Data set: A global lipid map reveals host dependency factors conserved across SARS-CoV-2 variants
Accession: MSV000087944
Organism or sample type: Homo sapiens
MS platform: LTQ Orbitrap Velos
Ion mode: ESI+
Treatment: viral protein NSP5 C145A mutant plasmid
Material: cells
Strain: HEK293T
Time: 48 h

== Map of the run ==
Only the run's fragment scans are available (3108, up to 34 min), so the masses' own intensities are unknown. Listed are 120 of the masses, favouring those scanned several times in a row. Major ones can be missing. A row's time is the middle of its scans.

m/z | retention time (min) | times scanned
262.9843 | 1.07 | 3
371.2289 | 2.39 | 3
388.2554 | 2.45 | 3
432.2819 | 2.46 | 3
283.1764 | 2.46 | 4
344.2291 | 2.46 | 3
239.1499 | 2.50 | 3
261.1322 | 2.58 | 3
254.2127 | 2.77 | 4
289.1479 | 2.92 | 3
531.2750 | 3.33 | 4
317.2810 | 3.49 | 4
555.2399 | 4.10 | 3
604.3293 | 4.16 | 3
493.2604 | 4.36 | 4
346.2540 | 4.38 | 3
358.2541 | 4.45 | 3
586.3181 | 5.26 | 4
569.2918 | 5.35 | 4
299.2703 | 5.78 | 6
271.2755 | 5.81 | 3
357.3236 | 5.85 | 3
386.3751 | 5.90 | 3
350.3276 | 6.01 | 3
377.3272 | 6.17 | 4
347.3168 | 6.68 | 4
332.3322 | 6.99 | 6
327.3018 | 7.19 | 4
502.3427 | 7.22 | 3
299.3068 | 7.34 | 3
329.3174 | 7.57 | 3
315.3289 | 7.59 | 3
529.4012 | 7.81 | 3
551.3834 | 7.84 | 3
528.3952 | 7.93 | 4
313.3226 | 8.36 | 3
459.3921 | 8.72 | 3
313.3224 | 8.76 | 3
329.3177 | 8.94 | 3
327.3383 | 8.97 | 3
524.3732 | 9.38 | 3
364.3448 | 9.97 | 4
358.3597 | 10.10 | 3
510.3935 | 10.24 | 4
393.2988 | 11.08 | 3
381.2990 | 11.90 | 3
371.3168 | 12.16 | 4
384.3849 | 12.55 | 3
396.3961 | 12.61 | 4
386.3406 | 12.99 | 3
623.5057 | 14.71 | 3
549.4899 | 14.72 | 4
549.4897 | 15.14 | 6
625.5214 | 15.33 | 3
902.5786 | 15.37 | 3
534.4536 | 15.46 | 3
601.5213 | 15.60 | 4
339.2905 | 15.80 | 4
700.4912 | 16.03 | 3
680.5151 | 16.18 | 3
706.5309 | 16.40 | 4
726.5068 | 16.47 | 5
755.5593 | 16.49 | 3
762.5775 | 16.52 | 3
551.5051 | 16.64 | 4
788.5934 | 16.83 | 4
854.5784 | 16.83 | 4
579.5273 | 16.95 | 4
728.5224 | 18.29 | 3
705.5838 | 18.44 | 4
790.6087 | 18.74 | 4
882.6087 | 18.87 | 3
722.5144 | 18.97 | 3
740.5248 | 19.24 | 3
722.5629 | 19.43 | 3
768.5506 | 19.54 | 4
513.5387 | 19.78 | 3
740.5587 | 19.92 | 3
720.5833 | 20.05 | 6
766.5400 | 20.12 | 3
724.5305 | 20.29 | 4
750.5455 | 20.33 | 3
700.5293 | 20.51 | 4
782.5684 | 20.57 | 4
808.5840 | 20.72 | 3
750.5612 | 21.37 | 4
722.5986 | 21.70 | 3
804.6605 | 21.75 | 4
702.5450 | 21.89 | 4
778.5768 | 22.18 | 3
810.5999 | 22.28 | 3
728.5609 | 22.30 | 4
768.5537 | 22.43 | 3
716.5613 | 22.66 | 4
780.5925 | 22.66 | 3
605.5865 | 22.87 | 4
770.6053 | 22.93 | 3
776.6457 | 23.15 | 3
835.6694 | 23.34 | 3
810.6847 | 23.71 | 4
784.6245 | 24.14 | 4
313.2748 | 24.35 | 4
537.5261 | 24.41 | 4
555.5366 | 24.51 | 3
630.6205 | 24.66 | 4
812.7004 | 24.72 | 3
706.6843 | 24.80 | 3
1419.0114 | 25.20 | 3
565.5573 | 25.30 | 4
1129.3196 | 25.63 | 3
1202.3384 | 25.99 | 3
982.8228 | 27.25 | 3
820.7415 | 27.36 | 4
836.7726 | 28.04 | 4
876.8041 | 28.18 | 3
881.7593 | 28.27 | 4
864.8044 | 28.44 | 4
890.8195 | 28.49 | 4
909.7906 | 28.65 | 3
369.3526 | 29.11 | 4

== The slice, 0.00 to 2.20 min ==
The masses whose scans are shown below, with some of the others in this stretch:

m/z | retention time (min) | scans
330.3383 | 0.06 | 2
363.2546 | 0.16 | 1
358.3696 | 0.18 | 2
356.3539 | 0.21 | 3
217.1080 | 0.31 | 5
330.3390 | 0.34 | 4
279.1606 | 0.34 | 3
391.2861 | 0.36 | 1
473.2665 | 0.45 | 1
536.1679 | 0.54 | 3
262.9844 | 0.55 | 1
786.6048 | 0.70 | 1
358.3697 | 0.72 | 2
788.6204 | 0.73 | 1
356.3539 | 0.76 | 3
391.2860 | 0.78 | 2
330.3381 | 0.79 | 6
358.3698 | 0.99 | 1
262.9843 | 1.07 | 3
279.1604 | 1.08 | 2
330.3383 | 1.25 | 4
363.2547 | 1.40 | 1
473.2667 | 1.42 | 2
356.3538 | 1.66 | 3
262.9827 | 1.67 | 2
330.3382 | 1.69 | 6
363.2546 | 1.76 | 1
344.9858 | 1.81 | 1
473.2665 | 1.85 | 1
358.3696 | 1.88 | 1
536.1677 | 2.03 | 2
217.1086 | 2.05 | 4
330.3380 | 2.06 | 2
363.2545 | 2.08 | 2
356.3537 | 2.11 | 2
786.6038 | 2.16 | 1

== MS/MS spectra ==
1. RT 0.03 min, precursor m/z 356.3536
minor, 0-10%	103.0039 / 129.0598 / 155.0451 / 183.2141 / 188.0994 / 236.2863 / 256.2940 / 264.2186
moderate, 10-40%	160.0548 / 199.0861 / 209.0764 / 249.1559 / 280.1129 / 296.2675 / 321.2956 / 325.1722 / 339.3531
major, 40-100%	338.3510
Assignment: Tentative composition C22H46NO2+. Some main peaks are unassigned, so the spectrum may be mixed.

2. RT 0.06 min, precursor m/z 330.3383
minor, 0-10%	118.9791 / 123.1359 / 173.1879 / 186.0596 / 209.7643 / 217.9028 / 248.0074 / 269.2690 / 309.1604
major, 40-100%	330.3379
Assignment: Composition C20H44NO2+; not identified further. This scan alone may not settle the call.

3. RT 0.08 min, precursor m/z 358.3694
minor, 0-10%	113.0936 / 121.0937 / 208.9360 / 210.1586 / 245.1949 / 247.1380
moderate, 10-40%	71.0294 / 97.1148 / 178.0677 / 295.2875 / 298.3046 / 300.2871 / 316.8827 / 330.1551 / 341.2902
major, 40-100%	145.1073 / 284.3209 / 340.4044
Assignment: Tentative composition C22H48NO2+. Some main peaks are unassigned, so the spectrum may be mixed.

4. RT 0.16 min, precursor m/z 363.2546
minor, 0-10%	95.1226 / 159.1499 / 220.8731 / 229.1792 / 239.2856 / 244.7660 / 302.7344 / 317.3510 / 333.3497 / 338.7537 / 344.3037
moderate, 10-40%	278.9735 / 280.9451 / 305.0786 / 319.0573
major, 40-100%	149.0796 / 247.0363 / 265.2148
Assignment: Tentative composition C22H35O4+. This scan alone may not settle the call. Some main peaks are unassigned, so the spectrum may be mixed.

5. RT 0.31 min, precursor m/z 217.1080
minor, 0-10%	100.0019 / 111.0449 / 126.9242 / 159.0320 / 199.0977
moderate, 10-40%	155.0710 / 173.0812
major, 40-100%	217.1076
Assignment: Tentative composition C10H17O5+. This spectrum alone may not be enough to confirm it. Estimated probability 0.53.
Peak formulas, by exact mass:
  217.1076 C10H17O5+ (precursor)
  199.0977 C10H15O4+
  173.0812 C8H13O4+
  155.0710 C8H11O3+
  111.0449 C6H7O2+
Candidates, with the chance of each:
  bis(2-hydroxyethyl) hexanedioate, O=C(CCCCC(=O)OCCO)OCCO as [M+H-H2O]+, p=0.06
  Lactone G (AA-DEG), O=C1CCCCC(=O)OCCOCCO1 as [M+H]+, p=0.06
  6-[2-(2-hydroxyethoxy)ethoxy]-6-oxohexanoic acid, O=C(O)CCCCC(=O)OCCOCCO as [M+H-H2O]+, p=0.04
  none of these, p=0.84

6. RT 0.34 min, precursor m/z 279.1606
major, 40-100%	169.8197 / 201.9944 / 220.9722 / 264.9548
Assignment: Tentative composition C16H23O4+. This scan alone may not settle the call.

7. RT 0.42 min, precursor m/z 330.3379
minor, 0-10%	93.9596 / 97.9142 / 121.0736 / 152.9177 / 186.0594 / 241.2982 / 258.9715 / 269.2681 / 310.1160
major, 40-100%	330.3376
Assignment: Tentative composition C20H44NO2+.

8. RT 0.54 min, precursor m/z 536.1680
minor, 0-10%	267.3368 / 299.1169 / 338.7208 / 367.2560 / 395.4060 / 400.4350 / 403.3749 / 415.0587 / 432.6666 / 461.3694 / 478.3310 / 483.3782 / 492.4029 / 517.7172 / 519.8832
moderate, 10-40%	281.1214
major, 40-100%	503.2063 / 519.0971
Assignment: Reads as siloxane background ion. This scan alone may not settle the call. Estimated probability 0.89.

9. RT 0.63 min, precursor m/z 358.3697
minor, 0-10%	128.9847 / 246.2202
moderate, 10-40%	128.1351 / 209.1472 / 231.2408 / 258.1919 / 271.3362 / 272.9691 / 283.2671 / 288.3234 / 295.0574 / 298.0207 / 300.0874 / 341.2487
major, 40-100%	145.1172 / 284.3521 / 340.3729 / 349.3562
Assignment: Composition C22H48NO2+; not identified further. This scan alone may not settle the call. Some main peaks are unassigned, so the spectrum may be mixed.

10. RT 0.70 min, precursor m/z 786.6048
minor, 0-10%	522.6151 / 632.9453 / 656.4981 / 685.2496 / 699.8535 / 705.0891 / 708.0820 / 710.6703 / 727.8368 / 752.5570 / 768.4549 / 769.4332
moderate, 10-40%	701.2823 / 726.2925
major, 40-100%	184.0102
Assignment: Tentative composition C44H85NO8P+. This scan alone may not settle the call.

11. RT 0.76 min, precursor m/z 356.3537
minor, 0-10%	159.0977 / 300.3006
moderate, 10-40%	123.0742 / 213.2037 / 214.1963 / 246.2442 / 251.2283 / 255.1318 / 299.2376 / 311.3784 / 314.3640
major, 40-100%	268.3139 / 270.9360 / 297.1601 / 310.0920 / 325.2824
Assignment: Composition C22H46NO2+; not identified further. Some main peaks are unassigned, so the spectrum may be mixed.

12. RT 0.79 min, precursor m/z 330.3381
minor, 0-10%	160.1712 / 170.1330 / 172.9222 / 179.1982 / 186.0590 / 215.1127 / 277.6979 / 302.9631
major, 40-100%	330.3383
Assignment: Tentative composition C20H44NO2+. This scan alone may not settle the call.

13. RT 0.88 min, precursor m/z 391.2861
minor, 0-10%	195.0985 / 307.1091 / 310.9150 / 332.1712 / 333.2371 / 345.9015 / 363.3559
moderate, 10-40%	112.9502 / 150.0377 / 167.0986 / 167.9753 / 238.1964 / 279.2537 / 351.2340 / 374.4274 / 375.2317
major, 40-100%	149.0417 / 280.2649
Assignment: Tentative composition C24H39O4+. This scan alone may not settle the call. Some main peaks are unassigned, so the spectrum may be mixed.

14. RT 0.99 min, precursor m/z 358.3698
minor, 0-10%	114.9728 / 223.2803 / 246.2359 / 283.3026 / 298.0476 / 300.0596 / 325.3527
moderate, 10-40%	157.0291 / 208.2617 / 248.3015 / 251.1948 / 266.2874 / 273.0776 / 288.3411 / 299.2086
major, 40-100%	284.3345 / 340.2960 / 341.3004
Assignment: Tentative composition C22H48NO2+. This scan alone may not settle the call. Some main peaks are unassigned, so the spectrum may be mixed.

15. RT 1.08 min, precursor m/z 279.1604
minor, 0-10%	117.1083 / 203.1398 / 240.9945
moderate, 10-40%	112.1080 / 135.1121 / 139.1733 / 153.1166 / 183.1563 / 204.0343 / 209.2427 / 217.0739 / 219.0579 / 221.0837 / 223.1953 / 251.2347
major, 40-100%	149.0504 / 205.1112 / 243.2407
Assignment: Tentative composition C16H23O4+. This scan alone may not settle the call. Some main peaks are unassigned, so the spectrum may be mixed.

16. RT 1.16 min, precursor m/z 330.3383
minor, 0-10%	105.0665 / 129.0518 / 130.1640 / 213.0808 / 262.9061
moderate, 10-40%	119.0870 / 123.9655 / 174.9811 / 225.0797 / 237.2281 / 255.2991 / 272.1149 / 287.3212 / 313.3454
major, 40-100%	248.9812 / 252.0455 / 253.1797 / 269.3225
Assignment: Tentative composition C20H44NO2+. This scan alone may not settle the call. Some main peaks are unassigned, so the spectrum may be mixed.

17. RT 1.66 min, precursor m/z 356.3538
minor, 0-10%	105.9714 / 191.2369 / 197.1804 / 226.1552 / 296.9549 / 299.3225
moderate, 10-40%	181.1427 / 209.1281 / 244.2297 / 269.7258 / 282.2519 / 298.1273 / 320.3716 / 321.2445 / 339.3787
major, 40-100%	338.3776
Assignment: Tentative composition C22H46NO2+. Some main peaks are unassigned, so the spectrum may be mixed.

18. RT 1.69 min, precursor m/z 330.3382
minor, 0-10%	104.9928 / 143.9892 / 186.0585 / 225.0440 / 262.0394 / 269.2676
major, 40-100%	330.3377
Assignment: Tentative composition C20H44NO2+. This scan alone may not settle the call.

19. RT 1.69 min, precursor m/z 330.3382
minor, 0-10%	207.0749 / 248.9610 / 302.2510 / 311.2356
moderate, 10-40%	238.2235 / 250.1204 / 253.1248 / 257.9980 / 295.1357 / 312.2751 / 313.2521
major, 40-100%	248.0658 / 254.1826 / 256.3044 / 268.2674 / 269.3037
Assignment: Tentative composition C20H44NO2+. This scan alone may not settle the call. Some main peaks are unassigned, so the spectrum may be mixed.

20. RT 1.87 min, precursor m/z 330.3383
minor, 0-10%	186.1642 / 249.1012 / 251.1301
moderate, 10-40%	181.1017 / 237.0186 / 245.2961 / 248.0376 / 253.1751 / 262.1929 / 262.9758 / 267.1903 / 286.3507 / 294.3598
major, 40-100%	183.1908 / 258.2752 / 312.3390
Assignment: Tentative composition C20H44NO2+. This scan alone may not settle the call. Some main peaks are unassigned, so the spectrum may be mixed.

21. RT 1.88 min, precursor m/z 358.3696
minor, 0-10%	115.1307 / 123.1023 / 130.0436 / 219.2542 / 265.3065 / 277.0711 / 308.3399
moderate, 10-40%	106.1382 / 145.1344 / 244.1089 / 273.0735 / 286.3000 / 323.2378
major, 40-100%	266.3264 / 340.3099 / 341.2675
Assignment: Tentative composition C22H48NO2+. This scan alone may not settle the call. Some main peaks are unassigned, so the spectrum may be mixed.

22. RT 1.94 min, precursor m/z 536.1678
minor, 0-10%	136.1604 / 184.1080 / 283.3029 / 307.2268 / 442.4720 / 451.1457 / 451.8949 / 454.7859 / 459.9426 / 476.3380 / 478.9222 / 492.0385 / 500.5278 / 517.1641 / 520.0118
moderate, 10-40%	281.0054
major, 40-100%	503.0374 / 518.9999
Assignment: Reads as siloxane background ion. This scan alone may not settle the call. Estimated probability 0.93.

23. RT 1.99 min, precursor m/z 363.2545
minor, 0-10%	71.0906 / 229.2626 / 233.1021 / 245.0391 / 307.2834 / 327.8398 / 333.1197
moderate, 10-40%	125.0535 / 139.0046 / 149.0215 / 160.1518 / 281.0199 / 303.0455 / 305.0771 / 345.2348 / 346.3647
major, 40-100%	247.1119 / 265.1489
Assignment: Tentative composition C22H35O4+. This scan alone may not settle the call. Some main peaks are unassigned, so the spectrum may be mixed.

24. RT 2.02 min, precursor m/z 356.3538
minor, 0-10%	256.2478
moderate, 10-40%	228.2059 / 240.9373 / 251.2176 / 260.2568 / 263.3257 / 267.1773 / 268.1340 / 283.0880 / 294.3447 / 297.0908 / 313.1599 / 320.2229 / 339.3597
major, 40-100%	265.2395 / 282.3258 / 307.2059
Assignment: Tentative composition C22H46NO2+. This scan alone may not settle the call. Some main peaks are unassigned, so the spectrum may be mixed.

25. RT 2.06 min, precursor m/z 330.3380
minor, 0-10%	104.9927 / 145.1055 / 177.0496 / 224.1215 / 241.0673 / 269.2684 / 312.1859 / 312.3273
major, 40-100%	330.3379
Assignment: Tentative composition C20H44NO2+. This scan alone may not settle the call.

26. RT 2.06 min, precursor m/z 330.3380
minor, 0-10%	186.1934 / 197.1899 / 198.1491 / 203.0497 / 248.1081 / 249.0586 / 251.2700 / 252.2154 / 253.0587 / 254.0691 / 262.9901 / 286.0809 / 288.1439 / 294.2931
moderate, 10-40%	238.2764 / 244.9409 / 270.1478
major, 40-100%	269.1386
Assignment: Tentative composition C20H44NO2+. This scan alone may not settle the call. Some main peaks are unassigned, so the spectrum may be mixed.

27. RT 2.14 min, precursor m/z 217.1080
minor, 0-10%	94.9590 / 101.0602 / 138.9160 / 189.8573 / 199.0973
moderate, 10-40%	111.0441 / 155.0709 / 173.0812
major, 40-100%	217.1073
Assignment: Tentative composition C10H17O5+. This spectrum alone may not be enough to confirm it. Estimated probability 0.65.
Peak formulas, by exact mass:
  217.1073 C10H17O5+ (precursor)
  199.0973 C10H15O4+
  173.0812 C8H13O4+
  155.0709 C8H11O3+
  111.0441 C6H7O2+
  101.0602 C5H9O2+
Candidates, with the chance of each:
  bis(2-hydroxyethyl) hexanedioate, O=C(CCCCC(=O)OCCO)OCCO as [M+H-H2O]+, p=0.07
  Lactone G (AA-DEG), O=C1CCCCC(=O)OCCOCCO1 as [M+H]+, p=0.07
  6-[2-(2-hydroxyethoxy)ethoxy]-6-oxohexanoic acid, O=C(O)CCCCC(=O)OCCOCCO as [M+H-H2O]+, p=0.05
  none of these, p=0.81

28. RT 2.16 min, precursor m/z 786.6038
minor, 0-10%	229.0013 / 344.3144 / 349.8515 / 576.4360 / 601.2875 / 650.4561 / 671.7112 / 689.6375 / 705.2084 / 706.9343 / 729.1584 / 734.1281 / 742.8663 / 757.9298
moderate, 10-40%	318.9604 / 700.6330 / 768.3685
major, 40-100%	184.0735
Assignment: Lipid: PC 36:2 (C44H84NO8P, [M+H]+).
Peak formulas, by exact mass:
  184.0735 C5H15NO4P+

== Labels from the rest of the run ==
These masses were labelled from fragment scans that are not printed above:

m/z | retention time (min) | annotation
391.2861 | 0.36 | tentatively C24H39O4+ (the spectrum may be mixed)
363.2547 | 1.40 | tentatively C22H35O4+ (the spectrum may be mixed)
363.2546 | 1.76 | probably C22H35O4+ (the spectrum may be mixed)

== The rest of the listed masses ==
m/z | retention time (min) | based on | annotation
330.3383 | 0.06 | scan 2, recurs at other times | probably C20H44NO2+ (perhaps background, or a peak's tail)
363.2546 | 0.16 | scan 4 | tentatively C22H35O4+ (the spectrum may be mixed)
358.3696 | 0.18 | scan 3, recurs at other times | tentatively C22H48NO2+ (the spectrum may be mixed) (perhaps background, or a peak's tail)
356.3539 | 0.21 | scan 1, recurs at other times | tentatively C22H46NO2+ (the spectrum may be mixed) (perhaps background, or a peak's tail)
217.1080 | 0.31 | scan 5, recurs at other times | tentatively C10H17O5+ (perhaps background, or a peak's tail)
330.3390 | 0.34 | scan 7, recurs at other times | tentatively C20H44NO2+ (perhaps background, or a peak's tail)
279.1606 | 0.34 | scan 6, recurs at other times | tentatively C16H23O4+ (perhaps background, or a peak's tail)
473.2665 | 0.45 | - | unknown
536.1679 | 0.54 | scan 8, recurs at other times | probably a siloxane background ion (perhaps background, or a peak's tail)
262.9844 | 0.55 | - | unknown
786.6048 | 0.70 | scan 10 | tentatively C44H85NO8P+
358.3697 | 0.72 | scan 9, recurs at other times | probably C22H48NO2+ (the spectrum may be mixed) (perhaps background, or a peak's tail)
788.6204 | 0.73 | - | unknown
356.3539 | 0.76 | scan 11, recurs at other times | probably C22H46NO2+ (the spectrum may be mixed) (perhaps background, or a peak's tail)
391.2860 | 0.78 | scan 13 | tentatively C24H39O4+ (the spectrum may be mixed)
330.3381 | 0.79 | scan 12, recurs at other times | tentatively C20H44NO2+ (perhaps background, or a peak's tail)
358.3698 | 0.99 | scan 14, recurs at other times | tentatively C22H48NO2+ (the spectrum may be mixed) (perhaps background, or a peak's tail)
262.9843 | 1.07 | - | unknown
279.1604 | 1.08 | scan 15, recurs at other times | tentatively C16H23O4+ (the spectrum may be mixed) (perhaps background, or a peak's tail)
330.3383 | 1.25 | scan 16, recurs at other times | tentatively C20H44NO2+ (the spectrum may be mixed) (perhaps background, or a peak's tail)
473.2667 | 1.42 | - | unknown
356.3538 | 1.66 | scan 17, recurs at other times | tentatively C22H46NO2+ (the spectrum may be mixed) (perhaps background, or a peak's tail)
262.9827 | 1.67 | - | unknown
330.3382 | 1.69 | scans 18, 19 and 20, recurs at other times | tentatively C20H44NO2+ (perhaps background, or a peak's tail)
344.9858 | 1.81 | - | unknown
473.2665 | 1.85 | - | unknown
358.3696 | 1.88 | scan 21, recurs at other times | tentatively C22H48NO2+ (the spectrum may be mixed) (perhaps background, or a peak's tail)
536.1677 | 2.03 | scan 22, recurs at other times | probably a siloxane background ion (perhaps background, or a peak's tail)
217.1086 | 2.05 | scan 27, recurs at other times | tentatively C10H17O5+ (perhaps background, or a peak's tail)
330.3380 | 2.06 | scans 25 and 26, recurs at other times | tentatively C20H44NO2+ (perhaps background, or a peak's tail)
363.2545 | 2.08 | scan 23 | tentatively C22H35O4+ (the spectrum may be mixed)
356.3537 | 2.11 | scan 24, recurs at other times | tentatively C22H46NO2+ (the spectrum may be mixed) (perhaps background, or a peak's tail)
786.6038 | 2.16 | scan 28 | PC 36:2, C44H84NO8P [M+H]+